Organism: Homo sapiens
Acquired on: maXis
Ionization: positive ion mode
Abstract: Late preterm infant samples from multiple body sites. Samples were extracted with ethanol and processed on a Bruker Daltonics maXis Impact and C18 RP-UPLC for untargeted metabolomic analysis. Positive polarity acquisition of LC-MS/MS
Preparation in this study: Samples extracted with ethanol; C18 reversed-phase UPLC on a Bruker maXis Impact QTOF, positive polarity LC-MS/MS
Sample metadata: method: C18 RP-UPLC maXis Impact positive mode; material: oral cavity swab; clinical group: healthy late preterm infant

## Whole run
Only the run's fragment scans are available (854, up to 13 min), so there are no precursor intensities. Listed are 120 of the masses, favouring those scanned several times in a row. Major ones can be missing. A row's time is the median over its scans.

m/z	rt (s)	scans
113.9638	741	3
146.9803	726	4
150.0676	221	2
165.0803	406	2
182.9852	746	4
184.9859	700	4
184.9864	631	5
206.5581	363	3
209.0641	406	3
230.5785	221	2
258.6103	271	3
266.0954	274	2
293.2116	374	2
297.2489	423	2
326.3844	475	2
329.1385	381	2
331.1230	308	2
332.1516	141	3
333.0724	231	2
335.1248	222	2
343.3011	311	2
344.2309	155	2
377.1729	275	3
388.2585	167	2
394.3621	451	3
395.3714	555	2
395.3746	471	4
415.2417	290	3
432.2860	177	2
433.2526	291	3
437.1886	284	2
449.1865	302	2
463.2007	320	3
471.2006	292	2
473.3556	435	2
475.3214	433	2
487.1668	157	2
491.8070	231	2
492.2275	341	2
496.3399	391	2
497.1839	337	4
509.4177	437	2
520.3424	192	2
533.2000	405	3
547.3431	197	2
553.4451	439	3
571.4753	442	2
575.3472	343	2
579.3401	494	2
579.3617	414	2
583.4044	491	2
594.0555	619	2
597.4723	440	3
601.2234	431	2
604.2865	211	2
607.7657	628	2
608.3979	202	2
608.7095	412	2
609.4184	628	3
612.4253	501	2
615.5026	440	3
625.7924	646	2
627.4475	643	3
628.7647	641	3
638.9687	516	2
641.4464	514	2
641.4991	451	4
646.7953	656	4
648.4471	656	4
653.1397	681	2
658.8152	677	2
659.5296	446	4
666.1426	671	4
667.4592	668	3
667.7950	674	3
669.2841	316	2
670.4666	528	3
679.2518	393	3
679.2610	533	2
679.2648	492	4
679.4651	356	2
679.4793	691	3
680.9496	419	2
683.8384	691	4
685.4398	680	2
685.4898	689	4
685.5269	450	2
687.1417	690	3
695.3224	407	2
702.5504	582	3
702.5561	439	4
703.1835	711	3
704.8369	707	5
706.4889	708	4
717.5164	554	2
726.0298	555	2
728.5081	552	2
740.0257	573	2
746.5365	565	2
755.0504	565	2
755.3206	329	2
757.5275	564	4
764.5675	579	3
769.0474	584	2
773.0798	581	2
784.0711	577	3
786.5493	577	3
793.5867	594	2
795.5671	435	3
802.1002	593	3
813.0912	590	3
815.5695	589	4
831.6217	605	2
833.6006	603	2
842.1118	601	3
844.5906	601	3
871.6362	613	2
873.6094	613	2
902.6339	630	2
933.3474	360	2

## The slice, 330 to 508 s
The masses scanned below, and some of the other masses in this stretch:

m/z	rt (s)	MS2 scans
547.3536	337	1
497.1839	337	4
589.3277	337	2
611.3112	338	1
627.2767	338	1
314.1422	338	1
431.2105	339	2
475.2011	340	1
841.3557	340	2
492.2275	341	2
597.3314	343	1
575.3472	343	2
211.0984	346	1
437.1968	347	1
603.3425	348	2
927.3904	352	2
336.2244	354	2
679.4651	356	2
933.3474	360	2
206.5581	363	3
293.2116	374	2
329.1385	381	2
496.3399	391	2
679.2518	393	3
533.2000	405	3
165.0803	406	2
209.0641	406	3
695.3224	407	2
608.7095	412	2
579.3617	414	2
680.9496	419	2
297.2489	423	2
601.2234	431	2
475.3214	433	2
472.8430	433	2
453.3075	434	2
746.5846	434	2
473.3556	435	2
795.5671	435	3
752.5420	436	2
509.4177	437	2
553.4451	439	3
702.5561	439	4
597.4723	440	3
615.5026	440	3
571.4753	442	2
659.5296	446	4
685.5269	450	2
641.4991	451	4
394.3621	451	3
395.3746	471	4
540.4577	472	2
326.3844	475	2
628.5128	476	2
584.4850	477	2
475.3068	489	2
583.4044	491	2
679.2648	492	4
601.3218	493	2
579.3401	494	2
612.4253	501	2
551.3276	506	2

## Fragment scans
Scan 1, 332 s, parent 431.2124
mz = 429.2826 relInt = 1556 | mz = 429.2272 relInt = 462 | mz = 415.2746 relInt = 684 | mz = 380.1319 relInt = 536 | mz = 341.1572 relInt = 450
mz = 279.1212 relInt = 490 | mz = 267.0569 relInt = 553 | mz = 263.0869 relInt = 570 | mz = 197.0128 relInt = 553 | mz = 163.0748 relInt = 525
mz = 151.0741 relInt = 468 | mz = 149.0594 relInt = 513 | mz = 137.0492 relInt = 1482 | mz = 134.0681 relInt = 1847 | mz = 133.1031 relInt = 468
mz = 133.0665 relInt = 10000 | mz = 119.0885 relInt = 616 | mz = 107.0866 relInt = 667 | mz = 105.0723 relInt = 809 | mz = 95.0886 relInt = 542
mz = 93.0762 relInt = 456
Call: Best ion formula, uncertain: C24H31O7+. A better scan would help confirm this.

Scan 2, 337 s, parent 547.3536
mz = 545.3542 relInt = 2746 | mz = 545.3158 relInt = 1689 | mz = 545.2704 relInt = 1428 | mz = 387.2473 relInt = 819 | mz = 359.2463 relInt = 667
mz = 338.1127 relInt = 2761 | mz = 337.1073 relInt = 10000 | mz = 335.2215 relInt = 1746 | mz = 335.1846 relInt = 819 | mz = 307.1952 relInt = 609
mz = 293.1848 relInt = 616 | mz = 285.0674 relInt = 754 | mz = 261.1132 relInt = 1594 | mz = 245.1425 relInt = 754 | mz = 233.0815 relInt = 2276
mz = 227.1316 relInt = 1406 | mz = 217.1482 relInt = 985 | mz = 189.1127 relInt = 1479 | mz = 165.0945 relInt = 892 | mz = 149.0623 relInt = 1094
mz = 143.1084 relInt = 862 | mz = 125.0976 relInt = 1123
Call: Best ion formula, uncertain: C28H51O10+. A better scan would help confirm this. Some main peaks are unassigned, so the spectrum may be mixed.

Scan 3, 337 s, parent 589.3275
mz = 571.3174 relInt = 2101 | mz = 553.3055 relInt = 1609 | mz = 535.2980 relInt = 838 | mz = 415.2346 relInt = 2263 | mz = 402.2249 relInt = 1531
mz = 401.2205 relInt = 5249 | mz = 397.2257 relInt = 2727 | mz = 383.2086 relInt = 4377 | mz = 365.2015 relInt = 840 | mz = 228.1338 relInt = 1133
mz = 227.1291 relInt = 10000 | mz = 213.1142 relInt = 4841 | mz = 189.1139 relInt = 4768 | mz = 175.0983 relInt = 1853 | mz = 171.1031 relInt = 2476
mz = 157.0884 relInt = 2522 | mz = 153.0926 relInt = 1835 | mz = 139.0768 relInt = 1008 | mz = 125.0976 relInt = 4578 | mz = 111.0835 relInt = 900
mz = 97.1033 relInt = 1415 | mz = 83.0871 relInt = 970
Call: Best ion formula, uncertain: C29H49O12+. Another ion of the same compound would help confirm this.

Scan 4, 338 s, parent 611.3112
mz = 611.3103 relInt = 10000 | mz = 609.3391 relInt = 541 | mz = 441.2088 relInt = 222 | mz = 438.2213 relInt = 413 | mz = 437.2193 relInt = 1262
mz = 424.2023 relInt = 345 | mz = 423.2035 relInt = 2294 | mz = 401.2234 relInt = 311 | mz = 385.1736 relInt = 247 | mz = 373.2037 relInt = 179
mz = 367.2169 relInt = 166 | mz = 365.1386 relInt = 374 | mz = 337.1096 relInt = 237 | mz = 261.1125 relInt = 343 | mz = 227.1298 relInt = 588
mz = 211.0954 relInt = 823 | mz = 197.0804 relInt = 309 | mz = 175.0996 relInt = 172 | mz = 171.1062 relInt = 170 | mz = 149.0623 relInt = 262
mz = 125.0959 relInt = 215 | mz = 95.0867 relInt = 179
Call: Best ion formula, uncertain: C29H48NaO12+.

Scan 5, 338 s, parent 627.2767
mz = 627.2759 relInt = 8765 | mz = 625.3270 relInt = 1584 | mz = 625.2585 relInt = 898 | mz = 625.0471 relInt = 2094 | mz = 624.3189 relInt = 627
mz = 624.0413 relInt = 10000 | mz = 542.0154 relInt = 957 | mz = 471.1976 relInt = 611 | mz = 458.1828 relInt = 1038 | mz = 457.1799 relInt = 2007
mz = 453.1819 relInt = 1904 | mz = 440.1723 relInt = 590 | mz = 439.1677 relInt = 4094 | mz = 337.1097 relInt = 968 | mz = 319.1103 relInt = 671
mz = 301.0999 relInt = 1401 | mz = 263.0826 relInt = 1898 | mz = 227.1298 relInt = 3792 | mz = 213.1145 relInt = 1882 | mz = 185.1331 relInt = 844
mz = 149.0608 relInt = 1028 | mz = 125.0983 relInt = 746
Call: Best ion formula, uncertain: C29H48KO12+. Another ion of the same compound would help confirm this.

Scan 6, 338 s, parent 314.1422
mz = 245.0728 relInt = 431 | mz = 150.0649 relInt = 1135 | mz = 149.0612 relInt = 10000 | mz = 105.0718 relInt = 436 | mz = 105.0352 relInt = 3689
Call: Best ion formula, uncertain: C18H20NO4+. A better scan would help confirm this.

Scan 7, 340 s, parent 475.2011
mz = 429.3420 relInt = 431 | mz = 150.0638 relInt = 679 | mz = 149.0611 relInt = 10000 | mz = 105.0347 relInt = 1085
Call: Ion C25H31O9+, likely [M+H]+ of C25H30O9; structure open. Likely class: Benzene and substituted derivatives. Another ion of the same compound would help confirm this.

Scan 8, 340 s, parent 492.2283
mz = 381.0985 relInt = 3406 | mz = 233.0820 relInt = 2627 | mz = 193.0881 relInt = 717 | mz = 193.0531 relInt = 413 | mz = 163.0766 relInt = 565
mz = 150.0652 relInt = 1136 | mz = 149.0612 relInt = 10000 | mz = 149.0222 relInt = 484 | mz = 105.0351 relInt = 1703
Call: Comes out with scan 7, and together they fit one molecule, C25H30O9, as [M+H]+ there and [M+NH4]+ here. That would make the ion C25H34NO9+.

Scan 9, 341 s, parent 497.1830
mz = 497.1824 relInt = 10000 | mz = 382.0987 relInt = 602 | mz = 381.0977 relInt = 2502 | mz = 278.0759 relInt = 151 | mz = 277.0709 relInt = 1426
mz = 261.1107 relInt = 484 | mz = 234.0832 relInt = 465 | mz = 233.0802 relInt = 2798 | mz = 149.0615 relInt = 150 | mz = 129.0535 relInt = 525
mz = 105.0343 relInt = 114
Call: Elutes with scan 7, and the two masses fit one molecule, C25H30O9, as [M+H]+ there and [M+Na]+ here. That would make the ion C25H30NaO9+.

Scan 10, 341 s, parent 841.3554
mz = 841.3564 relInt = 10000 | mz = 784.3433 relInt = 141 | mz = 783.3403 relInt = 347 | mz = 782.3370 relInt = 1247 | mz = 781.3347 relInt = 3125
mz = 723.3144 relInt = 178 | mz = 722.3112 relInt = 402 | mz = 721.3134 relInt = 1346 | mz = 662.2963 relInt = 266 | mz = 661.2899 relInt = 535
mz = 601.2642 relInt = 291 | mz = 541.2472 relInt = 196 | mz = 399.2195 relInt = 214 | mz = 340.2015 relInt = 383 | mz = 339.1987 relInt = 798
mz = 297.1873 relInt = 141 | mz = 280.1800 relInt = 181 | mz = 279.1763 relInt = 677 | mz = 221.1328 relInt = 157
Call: Mass differences fit C2H4O2 to 781.3347, C6H12O6 to 661.2899.

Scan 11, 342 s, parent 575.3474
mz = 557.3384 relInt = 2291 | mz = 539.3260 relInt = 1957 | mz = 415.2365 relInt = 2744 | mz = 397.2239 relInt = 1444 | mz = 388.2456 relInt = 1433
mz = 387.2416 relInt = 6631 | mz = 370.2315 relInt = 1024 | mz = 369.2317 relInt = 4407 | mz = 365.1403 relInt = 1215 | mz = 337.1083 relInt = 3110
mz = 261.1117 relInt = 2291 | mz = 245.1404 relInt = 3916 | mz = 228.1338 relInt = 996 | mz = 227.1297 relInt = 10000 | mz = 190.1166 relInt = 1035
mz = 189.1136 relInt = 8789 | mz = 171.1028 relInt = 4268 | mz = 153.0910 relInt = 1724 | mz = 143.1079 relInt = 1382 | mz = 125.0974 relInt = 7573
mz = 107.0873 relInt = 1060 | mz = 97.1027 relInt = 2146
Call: Best ion formula, uncertain: C29H51O11+.

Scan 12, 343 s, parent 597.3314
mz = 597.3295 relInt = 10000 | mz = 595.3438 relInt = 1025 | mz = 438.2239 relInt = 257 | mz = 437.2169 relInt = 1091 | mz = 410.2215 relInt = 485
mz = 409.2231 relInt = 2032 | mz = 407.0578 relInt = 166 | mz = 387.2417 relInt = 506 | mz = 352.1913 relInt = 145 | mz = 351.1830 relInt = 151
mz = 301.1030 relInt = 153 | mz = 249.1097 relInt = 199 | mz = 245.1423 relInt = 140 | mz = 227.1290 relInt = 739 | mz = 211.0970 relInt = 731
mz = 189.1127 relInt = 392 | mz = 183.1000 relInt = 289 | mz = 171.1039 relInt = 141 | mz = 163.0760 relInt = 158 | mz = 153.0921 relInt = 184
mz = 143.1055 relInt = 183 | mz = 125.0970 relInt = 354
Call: Best ion formula, uncertain: C29H50NaO11+.

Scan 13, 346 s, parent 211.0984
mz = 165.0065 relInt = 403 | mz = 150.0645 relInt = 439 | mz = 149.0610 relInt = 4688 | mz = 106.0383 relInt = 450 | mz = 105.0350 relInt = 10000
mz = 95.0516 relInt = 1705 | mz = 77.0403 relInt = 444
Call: [M+H]+ of C11H14O4, probably 2-(2-Hydroxyethoxy)ethyl benzoate, O=C(OCCOCCO)c1ccccc1. Likely class: Benzene and substituted derivatives.
Candidates for C11H14O4 [M+H]+, with the chance of each: 2-(2-Hydroxyethoxy)ethyl benzoate, O=C(OCCOCCO)c1ccccc1 75%; not listed 25%

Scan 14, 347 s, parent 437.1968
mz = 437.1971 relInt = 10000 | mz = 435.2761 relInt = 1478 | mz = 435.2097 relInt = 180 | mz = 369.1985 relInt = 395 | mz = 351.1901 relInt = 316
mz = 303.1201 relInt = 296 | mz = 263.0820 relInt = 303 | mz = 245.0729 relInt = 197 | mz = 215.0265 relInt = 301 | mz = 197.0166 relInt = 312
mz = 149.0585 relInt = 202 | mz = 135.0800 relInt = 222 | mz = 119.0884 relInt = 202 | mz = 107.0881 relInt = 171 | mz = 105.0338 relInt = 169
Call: Best ion formula, uncertain: C24H30NaO6+. A better scan would help confirm this.

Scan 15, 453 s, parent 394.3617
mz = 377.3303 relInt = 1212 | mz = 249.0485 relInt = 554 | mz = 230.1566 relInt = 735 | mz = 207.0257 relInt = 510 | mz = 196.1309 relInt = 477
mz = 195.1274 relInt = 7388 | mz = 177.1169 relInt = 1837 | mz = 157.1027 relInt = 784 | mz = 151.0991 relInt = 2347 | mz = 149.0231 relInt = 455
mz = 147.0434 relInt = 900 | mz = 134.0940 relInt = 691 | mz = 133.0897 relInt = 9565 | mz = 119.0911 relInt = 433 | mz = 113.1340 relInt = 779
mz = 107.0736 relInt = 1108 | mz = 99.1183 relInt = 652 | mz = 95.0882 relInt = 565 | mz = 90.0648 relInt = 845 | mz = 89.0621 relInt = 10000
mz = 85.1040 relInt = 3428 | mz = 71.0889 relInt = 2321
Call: Low-mass fragments fit 113.1340 C8H17+, 99.1183 C7H15+.

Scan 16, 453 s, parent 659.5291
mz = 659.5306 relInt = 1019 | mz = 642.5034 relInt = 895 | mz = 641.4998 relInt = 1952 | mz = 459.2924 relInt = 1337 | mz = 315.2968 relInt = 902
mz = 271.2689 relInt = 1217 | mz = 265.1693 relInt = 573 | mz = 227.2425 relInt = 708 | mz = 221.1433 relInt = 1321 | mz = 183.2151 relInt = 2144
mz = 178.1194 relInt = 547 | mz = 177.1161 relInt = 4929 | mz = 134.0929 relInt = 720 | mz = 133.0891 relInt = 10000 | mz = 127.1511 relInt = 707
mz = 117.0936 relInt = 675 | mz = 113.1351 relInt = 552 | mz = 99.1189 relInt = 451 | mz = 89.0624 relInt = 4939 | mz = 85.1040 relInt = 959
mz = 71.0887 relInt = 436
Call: Best ion formula, uncertain: C39H72NaO6+. This spectrum alone may not be enough to confirm it. Some main peaks are unassigned, so the spectrum may be mixed.

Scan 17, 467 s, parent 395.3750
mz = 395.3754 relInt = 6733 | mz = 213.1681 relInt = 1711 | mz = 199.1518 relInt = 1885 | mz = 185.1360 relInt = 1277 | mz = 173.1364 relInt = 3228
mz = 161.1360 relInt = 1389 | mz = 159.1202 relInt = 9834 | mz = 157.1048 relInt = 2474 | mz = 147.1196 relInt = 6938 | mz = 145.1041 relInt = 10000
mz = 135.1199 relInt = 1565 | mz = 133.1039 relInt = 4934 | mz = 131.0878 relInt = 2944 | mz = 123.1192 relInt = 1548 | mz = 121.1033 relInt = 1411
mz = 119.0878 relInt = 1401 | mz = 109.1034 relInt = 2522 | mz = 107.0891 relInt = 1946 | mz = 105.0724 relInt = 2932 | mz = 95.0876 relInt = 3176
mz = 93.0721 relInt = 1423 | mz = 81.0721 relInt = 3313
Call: Low-mass fragments fit 121.1033 C9H13+, 95.0876 C7H11+.

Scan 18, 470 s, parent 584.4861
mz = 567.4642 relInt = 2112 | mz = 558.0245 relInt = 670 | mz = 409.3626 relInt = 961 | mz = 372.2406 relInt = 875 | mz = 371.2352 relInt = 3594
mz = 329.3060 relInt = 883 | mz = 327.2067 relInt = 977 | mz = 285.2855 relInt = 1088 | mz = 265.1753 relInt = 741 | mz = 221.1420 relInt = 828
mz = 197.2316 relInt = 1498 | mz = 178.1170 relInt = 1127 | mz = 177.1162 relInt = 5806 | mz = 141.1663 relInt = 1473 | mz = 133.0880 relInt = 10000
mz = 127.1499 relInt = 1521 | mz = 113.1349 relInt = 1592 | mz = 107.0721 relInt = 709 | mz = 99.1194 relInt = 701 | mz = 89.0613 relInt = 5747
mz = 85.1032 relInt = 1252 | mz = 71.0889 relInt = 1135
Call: Mass differences fit NH3 to 567.4642. Low-mass fragments fit 127.1499 C9H19+, 89.0613 C4H9O2+, 85.1032 C6H13+.

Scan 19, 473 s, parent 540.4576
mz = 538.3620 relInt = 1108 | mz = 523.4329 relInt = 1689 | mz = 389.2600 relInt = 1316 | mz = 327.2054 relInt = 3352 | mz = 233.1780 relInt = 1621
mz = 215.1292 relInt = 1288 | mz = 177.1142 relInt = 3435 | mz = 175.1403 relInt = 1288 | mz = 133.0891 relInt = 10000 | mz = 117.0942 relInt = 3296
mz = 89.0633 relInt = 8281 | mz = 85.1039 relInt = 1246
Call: Best ion formula, uncertain: C32H62NO5+. A better scan would help confirm this.

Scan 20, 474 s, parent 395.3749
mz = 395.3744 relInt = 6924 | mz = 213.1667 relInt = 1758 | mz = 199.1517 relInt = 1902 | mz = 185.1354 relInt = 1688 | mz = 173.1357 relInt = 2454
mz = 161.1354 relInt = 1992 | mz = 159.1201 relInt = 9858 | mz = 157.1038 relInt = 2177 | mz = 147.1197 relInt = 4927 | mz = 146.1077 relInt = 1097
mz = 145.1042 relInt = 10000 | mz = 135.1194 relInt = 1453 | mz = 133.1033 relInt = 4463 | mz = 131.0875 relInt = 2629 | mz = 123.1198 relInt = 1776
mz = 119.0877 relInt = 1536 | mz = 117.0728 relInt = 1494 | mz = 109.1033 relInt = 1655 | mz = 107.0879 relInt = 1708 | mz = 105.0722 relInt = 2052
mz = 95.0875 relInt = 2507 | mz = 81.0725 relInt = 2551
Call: Low-mass fragments fit 109.1033 C8H13+, 95.0875 C7H11+.

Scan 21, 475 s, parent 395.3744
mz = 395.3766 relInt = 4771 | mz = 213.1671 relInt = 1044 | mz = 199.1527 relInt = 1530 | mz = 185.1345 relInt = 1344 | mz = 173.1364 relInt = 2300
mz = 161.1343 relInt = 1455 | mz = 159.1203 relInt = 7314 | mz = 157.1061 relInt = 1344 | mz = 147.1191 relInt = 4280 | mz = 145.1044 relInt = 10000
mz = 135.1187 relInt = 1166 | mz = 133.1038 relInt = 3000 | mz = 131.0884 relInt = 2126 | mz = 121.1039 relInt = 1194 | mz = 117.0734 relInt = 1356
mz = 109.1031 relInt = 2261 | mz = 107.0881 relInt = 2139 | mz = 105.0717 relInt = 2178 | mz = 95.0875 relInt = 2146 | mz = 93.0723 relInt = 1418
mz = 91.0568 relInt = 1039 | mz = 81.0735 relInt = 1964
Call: Low-mass fragments fit 135.1187 C10H15+, 109.1031 C8H13+, 95.0875 C7H11+.

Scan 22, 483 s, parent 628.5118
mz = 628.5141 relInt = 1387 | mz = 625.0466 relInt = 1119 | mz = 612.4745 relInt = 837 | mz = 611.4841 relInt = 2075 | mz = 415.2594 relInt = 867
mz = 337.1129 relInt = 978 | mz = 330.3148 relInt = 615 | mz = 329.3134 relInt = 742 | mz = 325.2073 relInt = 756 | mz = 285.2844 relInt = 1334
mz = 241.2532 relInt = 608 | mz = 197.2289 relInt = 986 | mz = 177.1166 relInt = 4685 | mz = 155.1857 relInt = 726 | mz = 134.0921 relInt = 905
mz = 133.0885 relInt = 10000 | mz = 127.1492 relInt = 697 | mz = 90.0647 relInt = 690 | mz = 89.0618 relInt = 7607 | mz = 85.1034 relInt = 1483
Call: Mass differences fit NH3 to 611.4841. Low-mass fragments fit 127.1492 C9H19+, 89.0618 C4H9O2+.

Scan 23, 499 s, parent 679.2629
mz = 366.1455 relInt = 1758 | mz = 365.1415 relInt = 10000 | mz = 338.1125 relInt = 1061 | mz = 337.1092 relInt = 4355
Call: Ranked ion formulas (unconfirmed): C33H43O15+ 0.26.

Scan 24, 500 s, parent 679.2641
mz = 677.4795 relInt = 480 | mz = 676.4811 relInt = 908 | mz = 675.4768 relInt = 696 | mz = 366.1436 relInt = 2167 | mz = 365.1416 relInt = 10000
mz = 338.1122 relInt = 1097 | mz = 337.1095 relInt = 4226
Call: Ranked ion formulas (unconfirmed): C33H43O15+ 0.26.

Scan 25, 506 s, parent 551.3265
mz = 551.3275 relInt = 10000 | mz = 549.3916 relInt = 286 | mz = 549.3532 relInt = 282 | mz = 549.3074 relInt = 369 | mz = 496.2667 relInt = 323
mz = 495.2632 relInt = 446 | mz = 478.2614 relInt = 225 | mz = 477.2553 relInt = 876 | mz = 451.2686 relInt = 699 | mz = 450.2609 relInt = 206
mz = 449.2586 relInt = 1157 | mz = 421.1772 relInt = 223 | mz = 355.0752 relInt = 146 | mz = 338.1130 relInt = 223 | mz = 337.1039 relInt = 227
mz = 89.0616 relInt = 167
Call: Ion C33H44FN2O4+, likely [M+H]+ of C33H43FN2O4; structure open. A better scan would help confirm this.
Candidates for C33H43FN2O4 [M+H]+, with the chance of each: Cc1nc2c(cc(C3CCC(C)(C)CC3)n2C)c(-c2cc(F)c3c(c2C)CCCO3)c1C(OC(C)(C)C)C(=O)O 27%; not listed 73%

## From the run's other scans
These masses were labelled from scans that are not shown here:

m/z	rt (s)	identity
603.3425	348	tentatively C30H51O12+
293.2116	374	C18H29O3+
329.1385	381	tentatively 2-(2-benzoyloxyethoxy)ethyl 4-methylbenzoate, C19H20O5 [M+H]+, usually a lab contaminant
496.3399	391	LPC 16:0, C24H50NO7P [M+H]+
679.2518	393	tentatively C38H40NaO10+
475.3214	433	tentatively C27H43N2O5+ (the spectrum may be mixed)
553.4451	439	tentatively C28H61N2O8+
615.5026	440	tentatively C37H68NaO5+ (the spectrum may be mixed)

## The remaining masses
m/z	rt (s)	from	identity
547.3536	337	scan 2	tentatively C28H51O10+ (the spectrum may be mixed)
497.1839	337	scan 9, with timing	probably [M+Na]+ of the molecule that gives 475.2011 (C25H30O9)
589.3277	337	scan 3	tentatively C29H49O12+
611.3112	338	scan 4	tentatively C29H48NaO12+
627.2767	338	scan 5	tentatively C29H48KO12+
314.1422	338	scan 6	tentatively C18H20NO4+
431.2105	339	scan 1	tentatively C24H31O7+
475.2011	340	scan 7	probably C25H30O9 [M+H]+
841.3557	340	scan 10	not assigned
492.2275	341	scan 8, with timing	probably [M+NH4]+ of the molecule that gives 475.2011 (C25H30O9)
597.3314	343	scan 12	tentatively C29H50NaO11+
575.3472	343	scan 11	tentatively C29H51O11+
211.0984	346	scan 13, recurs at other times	likely 2-(2-Hydroxyethoxy)ethyl benzoate, C11H14O4 [M+H]+, usually a lab contaminant (perhaps background, or a peak's tail)
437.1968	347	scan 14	tentatively C24H30NaO6+
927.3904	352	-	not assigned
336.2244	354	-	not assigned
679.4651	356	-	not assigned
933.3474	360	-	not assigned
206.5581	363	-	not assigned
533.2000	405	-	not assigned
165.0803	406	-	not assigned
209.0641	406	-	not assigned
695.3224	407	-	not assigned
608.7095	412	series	probably a PEG-type polymer or detergent, one of a series 44.026 Da apart in neutral mass
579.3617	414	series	probably a PEG-type polymer or detergent, one of a series 44.026 Da apart in neutral mass
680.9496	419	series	probably a PEG-type polymer or detergent, one of a series 44.026 Da apart in neutral mass
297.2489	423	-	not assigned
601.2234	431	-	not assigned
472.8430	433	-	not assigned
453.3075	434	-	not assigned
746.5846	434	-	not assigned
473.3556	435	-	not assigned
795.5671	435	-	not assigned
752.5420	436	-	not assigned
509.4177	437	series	probably a PEG-type polymer or detergent, one of a series 44.026 Da apart in neutral mass
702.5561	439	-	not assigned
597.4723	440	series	probably a PEG-type polymer or detergent, one of a series 44.026 Da apart in neutral mass
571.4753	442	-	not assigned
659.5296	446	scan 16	tentatively C39H72NaO6+ (the spectrum may be mixed)
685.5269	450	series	probably a PEG-type polymer or detergent, one of a series 44.026 Da apart in neutral mass
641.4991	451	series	probably a PEG-type polymer or detergent, one of a series 44.026 Da apart in neutral mass
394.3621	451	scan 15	not assigned
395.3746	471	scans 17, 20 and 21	not assigned
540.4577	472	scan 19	tentatively C32H62NO5+, in a PEG-type series, so probably a contaminant
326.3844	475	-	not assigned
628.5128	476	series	probably a PEG-type polymer or detergent, one of a series 44.026 Da apart in neutral mass
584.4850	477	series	probably a PEG-type polymer or detergent, one of a series 44.026 Da apart in neutral mass
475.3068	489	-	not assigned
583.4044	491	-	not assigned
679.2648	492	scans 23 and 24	not assigned
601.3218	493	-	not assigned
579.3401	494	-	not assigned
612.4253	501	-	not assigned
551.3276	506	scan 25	probably C33H43FN2O4 [M+H]+

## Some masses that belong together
- At 340 s, 3 masses probably come from one molecule, C25H30O9: 475.2011 [M+H]+, 497.1839 [M+Na]+ and 492.2275 [M+NH4]+.